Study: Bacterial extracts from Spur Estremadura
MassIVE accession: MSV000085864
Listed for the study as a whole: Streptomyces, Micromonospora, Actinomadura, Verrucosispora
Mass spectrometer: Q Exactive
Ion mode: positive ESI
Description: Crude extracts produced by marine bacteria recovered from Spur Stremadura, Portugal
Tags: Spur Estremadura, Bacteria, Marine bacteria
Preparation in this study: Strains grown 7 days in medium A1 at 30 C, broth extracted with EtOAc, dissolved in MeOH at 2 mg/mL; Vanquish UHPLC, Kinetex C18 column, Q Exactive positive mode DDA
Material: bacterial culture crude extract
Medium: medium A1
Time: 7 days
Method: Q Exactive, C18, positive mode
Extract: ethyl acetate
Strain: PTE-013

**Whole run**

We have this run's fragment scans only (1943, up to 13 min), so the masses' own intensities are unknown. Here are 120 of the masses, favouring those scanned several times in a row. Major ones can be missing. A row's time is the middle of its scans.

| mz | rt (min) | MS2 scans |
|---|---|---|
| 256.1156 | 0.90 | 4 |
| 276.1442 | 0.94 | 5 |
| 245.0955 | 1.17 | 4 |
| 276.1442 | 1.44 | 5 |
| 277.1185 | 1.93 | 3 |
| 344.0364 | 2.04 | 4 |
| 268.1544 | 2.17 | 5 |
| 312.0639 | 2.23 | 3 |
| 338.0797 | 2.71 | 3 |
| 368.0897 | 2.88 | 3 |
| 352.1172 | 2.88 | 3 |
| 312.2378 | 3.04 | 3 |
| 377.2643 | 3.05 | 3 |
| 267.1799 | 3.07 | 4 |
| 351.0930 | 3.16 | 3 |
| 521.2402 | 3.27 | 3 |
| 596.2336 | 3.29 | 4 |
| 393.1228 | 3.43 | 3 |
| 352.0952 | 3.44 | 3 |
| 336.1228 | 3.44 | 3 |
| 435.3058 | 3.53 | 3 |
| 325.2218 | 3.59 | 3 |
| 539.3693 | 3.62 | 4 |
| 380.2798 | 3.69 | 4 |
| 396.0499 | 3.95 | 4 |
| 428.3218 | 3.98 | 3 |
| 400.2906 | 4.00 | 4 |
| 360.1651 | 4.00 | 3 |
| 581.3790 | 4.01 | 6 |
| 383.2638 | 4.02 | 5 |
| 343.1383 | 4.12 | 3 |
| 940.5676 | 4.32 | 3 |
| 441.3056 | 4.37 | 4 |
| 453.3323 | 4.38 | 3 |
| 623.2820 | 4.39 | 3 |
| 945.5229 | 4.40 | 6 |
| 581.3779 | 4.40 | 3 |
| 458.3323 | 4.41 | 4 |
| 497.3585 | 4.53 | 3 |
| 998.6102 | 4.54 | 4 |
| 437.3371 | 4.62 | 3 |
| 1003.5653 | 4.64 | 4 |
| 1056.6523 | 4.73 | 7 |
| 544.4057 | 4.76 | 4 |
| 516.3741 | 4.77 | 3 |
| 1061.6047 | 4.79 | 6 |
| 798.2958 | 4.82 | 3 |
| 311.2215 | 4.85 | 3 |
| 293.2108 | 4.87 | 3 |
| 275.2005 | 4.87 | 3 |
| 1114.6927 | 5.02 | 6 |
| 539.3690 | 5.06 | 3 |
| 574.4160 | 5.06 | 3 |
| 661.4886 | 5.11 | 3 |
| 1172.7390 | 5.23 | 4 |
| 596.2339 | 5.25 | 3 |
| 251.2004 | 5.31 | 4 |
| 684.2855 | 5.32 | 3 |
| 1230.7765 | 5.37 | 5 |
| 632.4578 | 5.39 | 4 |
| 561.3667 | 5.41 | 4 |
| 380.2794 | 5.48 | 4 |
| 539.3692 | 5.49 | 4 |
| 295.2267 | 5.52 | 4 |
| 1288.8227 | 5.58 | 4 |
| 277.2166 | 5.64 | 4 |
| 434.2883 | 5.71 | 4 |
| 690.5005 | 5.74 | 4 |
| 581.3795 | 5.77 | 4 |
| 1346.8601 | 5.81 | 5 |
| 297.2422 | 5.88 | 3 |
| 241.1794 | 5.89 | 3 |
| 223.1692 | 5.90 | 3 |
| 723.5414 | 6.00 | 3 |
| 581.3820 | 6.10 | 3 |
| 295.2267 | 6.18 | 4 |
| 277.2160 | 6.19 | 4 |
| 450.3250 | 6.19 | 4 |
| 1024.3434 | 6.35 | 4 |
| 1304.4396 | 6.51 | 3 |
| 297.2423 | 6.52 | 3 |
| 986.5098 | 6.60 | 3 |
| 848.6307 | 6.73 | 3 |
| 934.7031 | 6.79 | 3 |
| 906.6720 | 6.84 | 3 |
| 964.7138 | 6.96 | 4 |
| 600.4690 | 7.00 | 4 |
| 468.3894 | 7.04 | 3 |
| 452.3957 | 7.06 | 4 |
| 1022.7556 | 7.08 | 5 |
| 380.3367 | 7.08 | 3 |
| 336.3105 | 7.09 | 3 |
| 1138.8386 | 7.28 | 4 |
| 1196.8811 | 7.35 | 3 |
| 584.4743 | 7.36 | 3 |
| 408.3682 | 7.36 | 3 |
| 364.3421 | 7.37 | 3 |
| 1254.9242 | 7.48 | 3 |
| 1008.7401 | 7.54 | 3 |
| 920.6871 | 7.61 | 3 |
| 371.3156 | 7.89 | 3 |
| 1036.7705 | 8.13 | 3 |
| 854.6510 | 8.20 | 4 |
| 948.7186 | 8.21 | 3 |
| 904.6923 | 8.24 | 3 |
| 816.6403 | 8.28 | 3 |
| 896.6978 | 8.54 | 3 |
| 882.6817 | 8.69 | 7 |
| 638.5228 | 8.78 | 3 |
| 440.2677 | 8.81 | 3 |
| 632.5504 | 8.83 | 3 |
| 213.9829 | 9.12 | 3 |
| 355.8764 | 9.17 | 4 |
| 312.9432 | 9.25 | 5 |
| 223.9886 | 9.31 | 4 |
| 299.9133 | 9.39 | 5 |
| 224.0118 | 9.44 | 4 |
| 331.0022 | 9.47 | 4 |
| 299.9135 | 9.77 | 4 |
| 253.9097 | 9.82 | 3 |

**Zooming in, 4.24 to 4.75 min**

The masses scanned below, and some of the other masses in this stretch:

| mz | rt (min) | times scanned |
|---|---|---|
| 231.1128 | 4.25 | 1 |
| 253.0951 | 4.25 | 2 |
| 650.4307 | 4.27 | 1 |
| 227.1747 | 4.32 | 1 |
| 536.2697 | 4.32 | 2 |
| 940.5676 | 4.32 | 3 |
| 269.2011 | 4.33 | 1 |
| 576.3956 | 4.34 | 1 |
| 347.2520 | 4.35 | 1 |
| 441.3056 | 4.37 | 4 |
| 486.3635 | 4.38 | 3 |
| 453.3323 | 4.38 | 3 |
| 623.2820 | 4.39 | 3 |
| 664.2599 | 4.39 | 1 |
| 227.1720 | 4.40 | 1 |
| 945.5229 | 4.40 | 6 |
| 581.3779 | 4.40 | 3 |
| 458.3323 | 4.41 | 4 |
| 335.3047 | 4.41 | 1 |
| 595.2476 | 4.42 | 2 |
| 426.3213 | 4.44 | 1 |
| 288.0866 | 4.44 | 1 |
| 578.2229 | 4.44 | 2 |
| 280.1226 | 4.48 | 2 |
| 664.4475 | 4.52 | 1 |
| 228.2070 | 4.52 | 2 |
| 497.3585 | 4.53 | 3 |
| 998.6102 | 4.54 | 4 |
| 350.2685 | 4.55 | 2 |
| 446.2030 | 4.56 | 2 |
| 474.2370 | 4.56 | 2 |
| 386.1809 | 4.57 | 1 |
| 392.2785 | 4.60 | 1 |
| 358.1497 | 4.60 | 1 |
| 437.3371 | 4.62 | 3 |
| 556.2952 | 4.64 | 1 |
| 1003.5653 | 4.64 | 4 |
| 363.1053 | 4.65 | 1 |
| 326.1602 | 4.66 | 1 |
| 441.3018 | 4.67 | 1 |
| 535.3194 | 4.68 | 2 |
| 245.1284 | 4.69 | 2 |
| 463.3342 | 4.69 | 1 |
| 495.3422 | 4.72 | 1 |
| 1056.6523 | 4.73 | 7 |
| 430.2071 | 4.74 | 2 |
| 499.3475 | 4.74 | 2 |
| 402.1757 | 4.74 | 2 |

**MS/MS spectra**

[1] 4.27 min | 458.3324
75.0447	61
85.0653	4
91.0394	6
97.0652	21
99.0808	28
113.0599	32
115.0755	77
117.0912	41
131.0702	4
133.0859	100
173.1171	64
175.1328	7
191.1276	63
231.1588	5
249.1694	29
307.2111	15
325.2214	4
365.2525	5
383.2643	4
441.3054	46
Likely formula C21H44O9 ([M+NH4]+, ion C21H48NO9+). (p = 0.99).
Peak formulas, by exact mass: 441.3054 = C21H45O9+ (NH3 lost) | 365.2525 = C18H37O7+ | 249.1694 = C12H25O5+ | 231.1588 = C12H23O4+ | 191.1276 = C9H19O4+ | 175.1328 = C9H19O3+ | 173.1171 = C9H17O3+ | 133.0859 = C6H13O3+ | 117.0912 = C6H13O2+ | 115.0755 = C6H11O2+ | 113.0599 = C6H9O2+ | 99.0808 = C6H11O+ | 97.0652 = C6H9O+ | 91.0394 = C3H7O3+ | 75.0447 = C3H7O2+

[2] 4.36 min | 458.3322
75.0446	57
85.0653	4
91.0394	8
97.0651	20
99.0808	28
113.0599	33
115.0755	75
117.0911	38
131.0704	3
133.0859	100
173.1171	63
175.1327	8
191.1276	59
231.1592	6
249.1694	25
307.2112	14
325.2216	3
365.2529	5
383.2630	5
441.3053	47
Likely formula C21H44O9 ([M+NH4]+, ion C21H48NO9+). (p = 0.99). Class: Organooxygen compounds.
Peak formulas, by exact mass: 441.3053 = C21H45O9+ (NH3 lost) | 383.2630 = C18H39O8+ (C3H9NO lost) | 365.2529 = C18H37O7+ | 249.1694 = C12H25O5+ | 231.1592 = C12H23O4+ | 191.1276 = C9H19O4+ | 175.1327 = C9H19O3+ | 173.1171 = C9H17O3+ | 133.0859 = C6H13O3+ | 117.0911 = C6H13O2+ | 115.0755 = C6H11O2+ | 113.0599 = C6H9O2+ | 99.0808 = C6H11O+ | 97.0651 = C6H9O+ | 91.0394 = C3H7O3+ | 75.0446 = C3H7O2+

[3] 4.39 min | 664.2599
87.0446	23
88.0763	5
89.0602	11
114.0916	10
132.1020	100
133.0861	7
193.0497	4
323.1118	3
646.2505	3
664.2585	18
Formula only (level 4): ion C32H42NO14+; adduct uncertain.
Peak formulas, by exact mass: 664.2585 = C32H42NO14+ (precursor) | 193.0497 = C10H9O4+ | 133.0861 = C6H13O3+ | 132.1020 = C6H14NO2+ | 114.0916 = C6H12NO+ | 89.0602 = C4H9O2+ | 88.0763 = C4H10NO+ | 87.0446 = C4H7O2+

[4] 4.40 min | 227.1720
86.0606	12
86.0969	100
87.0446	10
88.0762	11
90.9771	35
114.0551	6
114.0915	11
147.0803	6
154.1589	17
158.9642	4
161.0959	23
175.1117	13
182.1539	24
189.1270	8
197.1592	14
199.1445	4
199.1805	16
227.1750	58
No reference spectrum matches. No formula scored well. Small ions: 154.1589 C10H20N+, 88.0762 C4H10NO+, 86.0969 C5H12N+.

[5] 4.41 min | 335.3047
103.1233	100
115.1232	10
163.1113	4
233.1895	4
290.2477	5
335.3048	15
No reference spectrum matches. Tentative formulas, best first: C21H39N2O+, score 0.76. If right, neutral C21H38N2O, [M+H]+. If C21H39N2O+: fragment formulas: 290.2477 C19H32NO+, 233.1895 C16H25O+, 115.1232 C6H15N2+, 103.1233 C5H15N2+.

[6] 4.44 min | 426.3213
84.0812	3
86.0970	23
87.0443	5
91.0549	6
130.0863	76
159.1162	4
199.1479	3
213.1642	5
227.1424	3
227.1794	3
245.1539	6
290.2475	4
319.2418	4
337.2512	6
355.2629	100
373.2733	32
Composition C24H44NO5+; not identified further. (p = 1.00).
Peak formulas, by exact mass: 373.2733 = C24H37O3+ (2 H2O + NH3 lost) | 355.2629 = C24H35O2+ | 290.2475 = C19H32NO+ (C5H12O4 lost) | 213.1642 = C16H21+ | 159.1162 = C12H15+ | 91.0549 = C7H7+ | 87.0443 = C4H7O2+

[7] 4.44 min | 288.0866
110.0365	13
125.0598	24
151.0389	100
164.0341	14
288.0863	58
Likely formula C15H13NO5 ([M+H]+, ion C15H14NO5+). (p = 1.00). Class: Benzene and substituted derivatives.
Peak formulas, by exact mass: 288.0863 = C15H14NO5+ (precursor) | 164.0341 = C8H6NO3+ (C7H8O2 lost) | 151.0389 = C8H7O3+ (C7H7NO2 lost) | 125.0598 = C7H9O2+ (C8H5NO3 lost) | 110.0365 = C6H6O2+•
Possible structures for C15H13NO5 [M+H]+ (probability): COc1cc(C(=O)Nc2cccc(C(=O)O)c2)ccc1O (in silico) (0.12) | COc1cc(C(=O)Nc2ccc(C(=O)O)cc2)ccc1O (in silico) (0.10) | something else (0.78)

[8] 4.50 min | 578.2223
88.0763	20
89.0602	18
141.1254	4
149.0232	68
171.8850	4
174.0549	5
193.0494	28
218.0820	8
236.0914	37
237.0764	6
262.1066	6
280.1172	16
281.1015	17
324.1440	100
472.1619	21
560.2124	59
Likely formula C28H35NO12 ([M+H]+, ion C28H36NO12+). (p = 0.98).
Peak formulas, by exact mass: 560.2124 = C28H34NO11+ (H2O lost) | 472.1619 = C24H26NO9+ (C4H10O3 lost) | 324.1440 = C16H22NO6+ | 281.1015 = C14H17O6+ | 280.1172 = C14H18NO5+ | 262.1066 = C14H16NO4+ | 237.0764 = C12H13O5+ | 236.0914 = C12H14NO4+ | 218.0820 = C12H12NO3+ | 193.0494 = C10H9O4+ | 174.0549 = C10H8NO2+ | 149.0232 = C8H5O3+ | 89.0602 = C4H9O2+ | 88.0763 = C4H10NO+

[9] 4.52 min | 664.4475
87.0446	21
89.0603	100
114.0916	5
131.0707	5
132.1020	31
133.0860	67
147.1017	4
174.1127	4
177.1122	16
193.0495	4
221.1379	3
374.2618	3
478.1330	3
Composition C30H66NO14+; not identified further. (p = 0.97).
Peak formulas, by exact mass: 177.1122 = C8H17O4+ | 174.1127 = C8H16NO3+ | 133.0860 = C6H13O3+ | 131.0707 = C6H11O3+ | 89.0603 = C4H9O2+ | 87.0446 = C4H7O2+

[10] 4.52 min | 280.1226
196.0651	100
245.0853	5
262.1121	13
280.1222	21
Likely formula C12H17N5OS ([M+H]+, ion C12H18N5OS+). (p = 0.97).
Peak formulas, by exact mass: 280.1222 = C12H18N5OS+ (precursor) | 262.1121 = C12H16N5S+ (H2O lost) | 245.0853 = C12H13N4S+ (H2O + NH3 lost) | 196.0651 = C7H10N5S+ (C5H8O lost)
Possible structures for C12H17N5OS [M+H]+ (probability): CSc1nc(NCC=C(C)CO)c2c(ncn2C)n1 (0.19) | CSc1nc(NCC=C(C)CO)c2ncn(C)c2n1 (in silico) (0.06) | CSc1nc(N(C)CC=C(C)CO)c2[nH]cnc2n1 (in silico) (0.04) | something else (0.71)

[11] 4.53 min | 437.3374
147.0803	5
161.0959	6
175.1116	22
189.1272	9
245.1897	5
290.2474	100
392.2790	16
Level 4: C25H44N2O4 | [M+H]+.
Peak formulas, by exact mass: 392.2790 = C23H38NO4+ (C2H7N lost) | 290.2474 = C19H32NO+ (C6H13NO3 lost) | 245.1897 = C17H25O+ (C8H20N2O3 lost) | 189.1272 = C13H17O+ | 175.1116 = C12H15O+ | 161.0959 = C11H13O+ | 147.0803 = C10H11O+

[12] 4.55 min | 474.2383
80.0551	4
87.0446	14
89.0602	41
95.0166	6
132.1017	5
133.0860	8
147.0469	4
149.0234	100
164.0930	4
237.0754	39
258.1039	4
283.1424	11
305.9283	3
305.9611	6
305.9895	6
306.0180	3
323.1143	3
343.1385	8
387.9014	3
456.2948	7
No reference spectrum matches. No formula scored well. Small ions: 133.0860 C6H13O3+, 89.0602 C4H9O2+, 87.0446 C4H7O2+.

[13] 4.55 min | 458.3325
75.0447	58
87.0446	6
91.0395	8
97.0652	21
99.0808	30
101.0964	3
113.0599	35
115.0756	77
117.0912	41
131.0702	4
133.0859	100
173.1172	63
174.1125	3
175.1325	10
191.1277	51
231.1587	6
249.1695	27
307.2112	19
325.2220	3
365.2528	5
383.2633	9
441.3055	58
Likely formula C21H44O9 ([M+NH4]+, ion C21H48NO9+). (p = 0.99).
Peak formulas, by exact mass: 441.3055 = C21H45O9+ (NH3 lost) | 383.2633 = C18H39O8+ (C3H9NO lost) | 365.2528 = C18H37O7+ | 249.1695 = C12H25O5+ | 231.1587 = C12H23O4+ | 191.1277 = C9H19O4+ | 175.1325 = C9H19O3+ | 173.1172 = C9H17O3+ | 133.0859 = C6H13O3+ | 131.0702 = C6H11O3+ | 117.0912 = C6H13O2+ | 115.0756 = C6H11O2+ | 113.0599 = C6H9O2+ | 99.0808 = C6H11O+ | 97.0652 = C6H9O+ | 91.0395 = C3H7O3+ | 87.0446 = C4H7O2+ | 75.0447 = C3H7O2+

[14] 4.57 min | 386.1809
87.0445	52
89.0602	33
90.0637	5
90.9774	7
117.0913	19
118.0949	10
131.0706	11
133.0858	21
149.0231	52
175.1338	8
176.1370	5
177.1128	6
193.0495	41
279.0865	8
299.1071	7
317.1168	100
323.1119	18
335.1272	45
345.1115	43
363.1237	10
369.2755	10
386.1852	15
Likely formula C18H24O8 ([M+NH4]+, ion C18H28NO8+). A better scan would help confirm this. (p = 0.91).
Peak formulas, by exact mass: 386.1852 = C18H28NO8+ (precursor) | 323.1119 = C16H19O7+ | 193.0495 = C10H9O4+ (C8H19NO4 lost) | 177.1128 = C8H17O4+ | 175.1338 = C9H19O3+ | 149.0231 = C8H5O3+ | 133.0858 = C6H13O3+ | 131.0706 = C6H11O3+ | 117.0913 = C6H13O2+ | 89.0602 = C4H9O2+ | 87.0445 = C4H7O2+

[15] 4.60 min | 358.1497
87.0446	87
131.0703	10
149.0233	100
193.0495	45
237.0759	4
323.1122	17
Likely formula C16H20O8 ([M+NH4]+, ion C16H24NO8+). (p = 1.00). Class: Benzene and substituted derivatives.
Peak formulas, by exact mass: 323.1122 = C16H19O7+ (H2O + NH3 lost) | 193.0495 = C10H9O4+ (C6H15NO4 lost) | 149.0233 = C8H5O3+ | 131.0703 = C6H11O3+ | 87.0446 = C4H7O2+
Possible structures for C16H20O8 [M+NH4]+ (probability): CC(=O)OCCOCCOC(=O)c1ccccc1C(=O)OCCO (in silico) (0.13) | something else (0.87)

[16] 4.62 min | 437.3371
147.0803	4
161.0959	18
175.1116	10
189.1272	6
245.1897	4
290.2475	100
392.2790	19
Formula only (level 4): C25H44N2O4, [M+H]+.
Peak formulas, by exact mass: 392.2790 = C23H38NO4+ (C2H7N lost) | 290.2475 = C19H32NO+ (C6H13NO3 lost) | 245.1897 = C17H25O+ (C8H20N2O3 lost) | 189.1272 = C13H17O+ | 175.1116 = C12H15O+ | 161.0959 = C11H13O+

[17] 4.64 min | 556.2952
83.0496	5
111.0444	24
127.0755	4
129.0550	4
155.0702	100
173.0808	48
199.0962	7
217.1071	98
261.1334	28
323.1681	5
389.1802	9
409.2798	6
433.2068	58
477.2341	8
Likely formula C24H42O13 ([M+NH4]+, ion C24H46NO13+). (p = 0.97).
Peak formulas, by exact mass: 477.2341 = C22H37O11+ | 409.2798 = C20H41O8+ (C4H5NO5 lost) | 261.1334 = C12H21O6+ | 217.1071 = C10H17O5+ | 199.0962 = C10H15O4+ | 173.0808 = C8H13O4+ | 155.0702 = C8H11O3+ | 129.0550 = C6H9O3+ | 111.0444 = C6H7O2+ | 83.0496 = C5H7O+
Possible structures for C24H42O13 [M+NH4]+ (probability): O=C(CCCCC(=O)OCCOCCOC(=O)CCCCC(=O)OCCOCCO)OCCOCCO (in silico) (0.18) | something else (0.82)

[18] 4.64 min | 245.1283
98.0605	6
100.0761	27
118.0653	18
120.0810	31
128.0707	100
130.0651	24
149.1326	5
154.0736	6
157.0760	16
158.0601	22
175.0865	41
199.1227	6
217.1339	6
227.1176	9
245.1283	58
Composition C14H17N2O2+; not identified further. (p = 1.00).
Peak formulas, by exact mass: 245.1283 = C14H17N2O2+ (precursor) | 227.1176 = C14H15N2O+ (H2O lost) | 217.1339 = C13H17N2O+ (CO lost) | 199.1227 = C13H15N2+ (CH2O2 lost) | 175.0865 = C10H11N2O+ (C4H6O lost) | 158.0601 = C10H8NO+ (C4H9NO lost) | 157.0760 = C10H9N2+ (C4H8O2 lost) | 149.1326 = C11H17+ (C3N2O2 lost) | 130.0651 = C9H8N+ (C5H9NO2 lost) | 128.0707 = C6H10NO2+ (C8H7N lost) | 120.0810 = C8H10N+ (C6H7NO2 lost) | 118.0653 = C8H8N+ (C6H9NO2 lost) | 100.0761 = C5H10NO+ (C9H7NO lost) | 98.0605 = C5H8NO+ (C9H9NO lost)

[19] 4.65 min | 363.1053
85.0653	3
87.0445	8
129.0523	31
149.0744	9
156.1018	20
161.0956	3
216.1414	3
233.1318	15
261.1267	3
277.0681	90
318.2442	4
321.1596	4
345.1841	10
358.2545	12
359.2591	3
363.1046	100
Elutes with scan 15, and together they fit one molecule, C16H20O8, as [M+NH4]+ there and [M+Na]+ here. That would make the ion C16H20NaO8+.
Peak formulas, by exact mass: 363.1046 = C16H20NaO8+ (precursor) | 277.0681 = C12H14NaO6+ (C4H6O2 lost) | 129.0523 = C4H10NaO3+ | 87.0445 = C4H7O2+
Possible structures for C16H20O8 [M+Na]+ (probability): CC(=O)OCCOC(=O)c1ccccc1C(=O)OCCOCCO (in silico) (0.05) | O=C(O)CCCOC(=O)c1ccccc1C(=O)OCCOCCO (in silico) (0.05) | something else (0.90)

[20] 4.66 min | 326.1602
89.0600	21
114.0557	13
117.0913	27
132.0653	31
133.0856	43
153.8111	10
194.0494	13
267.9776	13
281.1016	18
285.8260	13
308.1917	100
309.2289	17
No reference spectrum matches. No formula scored well. Losses from the precursor: C2H7N to 281.1016. Small ions: 133.0856 C6H13O3+, 132.0653 C5H10NO3+, 117.0913 C6H13O2+, 89.0600 C4H9O2+.

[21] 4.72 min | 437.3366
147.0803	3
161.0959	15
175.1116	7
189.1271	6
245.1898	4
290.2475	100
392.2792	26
Formula only (level 4): C25H44N2O4, [M+H]+.
Peak formulas, by exact mass: 392.2792 = C23H38NO4+ (C2H7N lost) | 290.2475 = C19H32NO+ (C6H13NO3 lost) | 245.1898 = C17H25O+ (C8H20N2O3 lost) | 189.1271 = C13H17O+ | 175.1116 = C12H15O+ | 161.0959 = C11H13O+

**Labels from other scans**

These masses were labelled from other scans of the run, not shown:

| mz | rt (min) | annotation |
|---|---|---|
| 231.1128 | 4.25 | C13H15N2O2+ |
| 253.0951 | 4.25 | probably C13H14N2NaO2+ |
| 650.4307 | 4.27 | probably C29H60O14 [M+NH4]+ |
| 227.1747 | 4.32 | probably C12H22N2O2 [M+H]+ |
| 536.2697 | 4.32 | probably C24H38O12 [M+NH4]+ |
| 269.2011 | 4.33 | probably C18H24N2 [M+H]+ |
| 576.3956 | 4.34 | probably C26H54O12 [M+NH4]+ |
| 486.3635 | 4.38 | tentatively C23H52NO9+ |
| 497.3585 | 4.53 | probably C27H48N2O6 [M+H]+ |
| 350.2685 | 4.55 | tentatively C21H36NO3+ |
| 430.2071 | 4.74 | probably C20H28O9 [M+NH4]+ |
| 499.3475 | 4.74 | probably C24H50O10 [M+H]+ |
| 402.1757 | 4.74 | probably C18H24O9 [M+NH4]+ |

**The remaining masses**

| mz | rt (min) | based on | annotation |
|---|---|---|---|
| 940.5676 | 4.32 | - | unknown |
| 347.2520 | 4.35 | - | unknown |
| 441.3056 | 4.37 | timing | probably [M+H]+ of the molecule that gives 458.3323 (C21H44O9) |
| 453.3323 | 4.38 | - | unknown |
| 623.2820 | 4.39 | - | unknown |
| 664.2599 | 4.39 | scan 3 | C32H42NO14+ |
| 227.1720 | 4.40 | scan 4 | unknown |
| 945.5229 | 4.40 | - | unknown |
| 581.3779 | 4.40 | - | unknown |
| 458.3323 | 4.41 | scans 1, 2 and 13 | probably C21H44O9 [M+NH4]+ |
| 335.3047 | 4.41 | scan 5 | unknown |
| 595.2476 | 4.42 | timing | probably [M+NH4]+ of the molecule that gives 578.2229 (C28H35NO12) |
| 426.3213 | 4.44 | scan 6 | C24H44NO5+ |
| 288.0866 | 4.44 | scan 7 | probably C15H13NO5 [M+H]+ |
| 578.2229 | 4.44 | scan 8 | probably C28H35NO12 [M+H]+ |
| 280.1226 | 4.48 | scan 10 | probably C12H17N5OS [M+H]+ |
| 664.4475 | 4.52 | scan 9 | C30H66NO14+ |
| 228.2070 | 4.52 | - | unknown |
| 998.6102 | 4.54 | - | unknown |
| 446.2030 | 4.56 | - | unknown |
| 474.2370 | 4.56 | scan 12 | unknown |
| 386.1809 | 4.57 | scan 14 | probably C18H24O8 [M+NH4]+ |
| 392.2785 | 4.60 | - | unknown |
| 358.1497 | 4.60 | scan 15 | probably C16H20O8 [M+NH4]+ |
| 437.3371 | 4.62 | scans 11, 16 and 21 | probably C25H44N2O4 [M+H]+ |
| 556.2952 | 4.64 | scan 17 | probably C24H42O13 [M+NH4]+ |
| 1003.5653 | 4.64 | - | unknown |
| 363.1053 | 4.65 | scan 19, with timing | probably [M+Na]+ of the molecule that gives 358.1497 (C16H20O8) |
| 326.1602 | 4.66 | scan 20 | unknown |
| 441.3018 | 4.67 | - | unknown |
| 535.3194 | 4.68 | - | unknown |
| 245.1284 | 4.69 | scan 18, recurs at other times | C14H17N2O2+ (perhaps background, or a peak's tail) |
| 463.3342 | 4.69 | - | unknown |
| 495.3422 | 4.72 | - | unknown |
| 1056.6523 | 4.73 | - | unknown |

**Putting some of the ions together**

- At 4.41 min, 2 masses probably come from one molecule, C21H44O9: 458.3323 [M+NH4]+ and 441.3056 [M+H]+.
- At 4.44 min, 2 masses probably come from one molecule, C28H35NO12: 578.2229 [M+H]+ and 595.2476 [M+NH4]+.
- At 4.60 min, 2 masses probably come from one molecule, C16H20O8: 358.1497 [M+NH4]+ and 363.1053 [M+Na]+.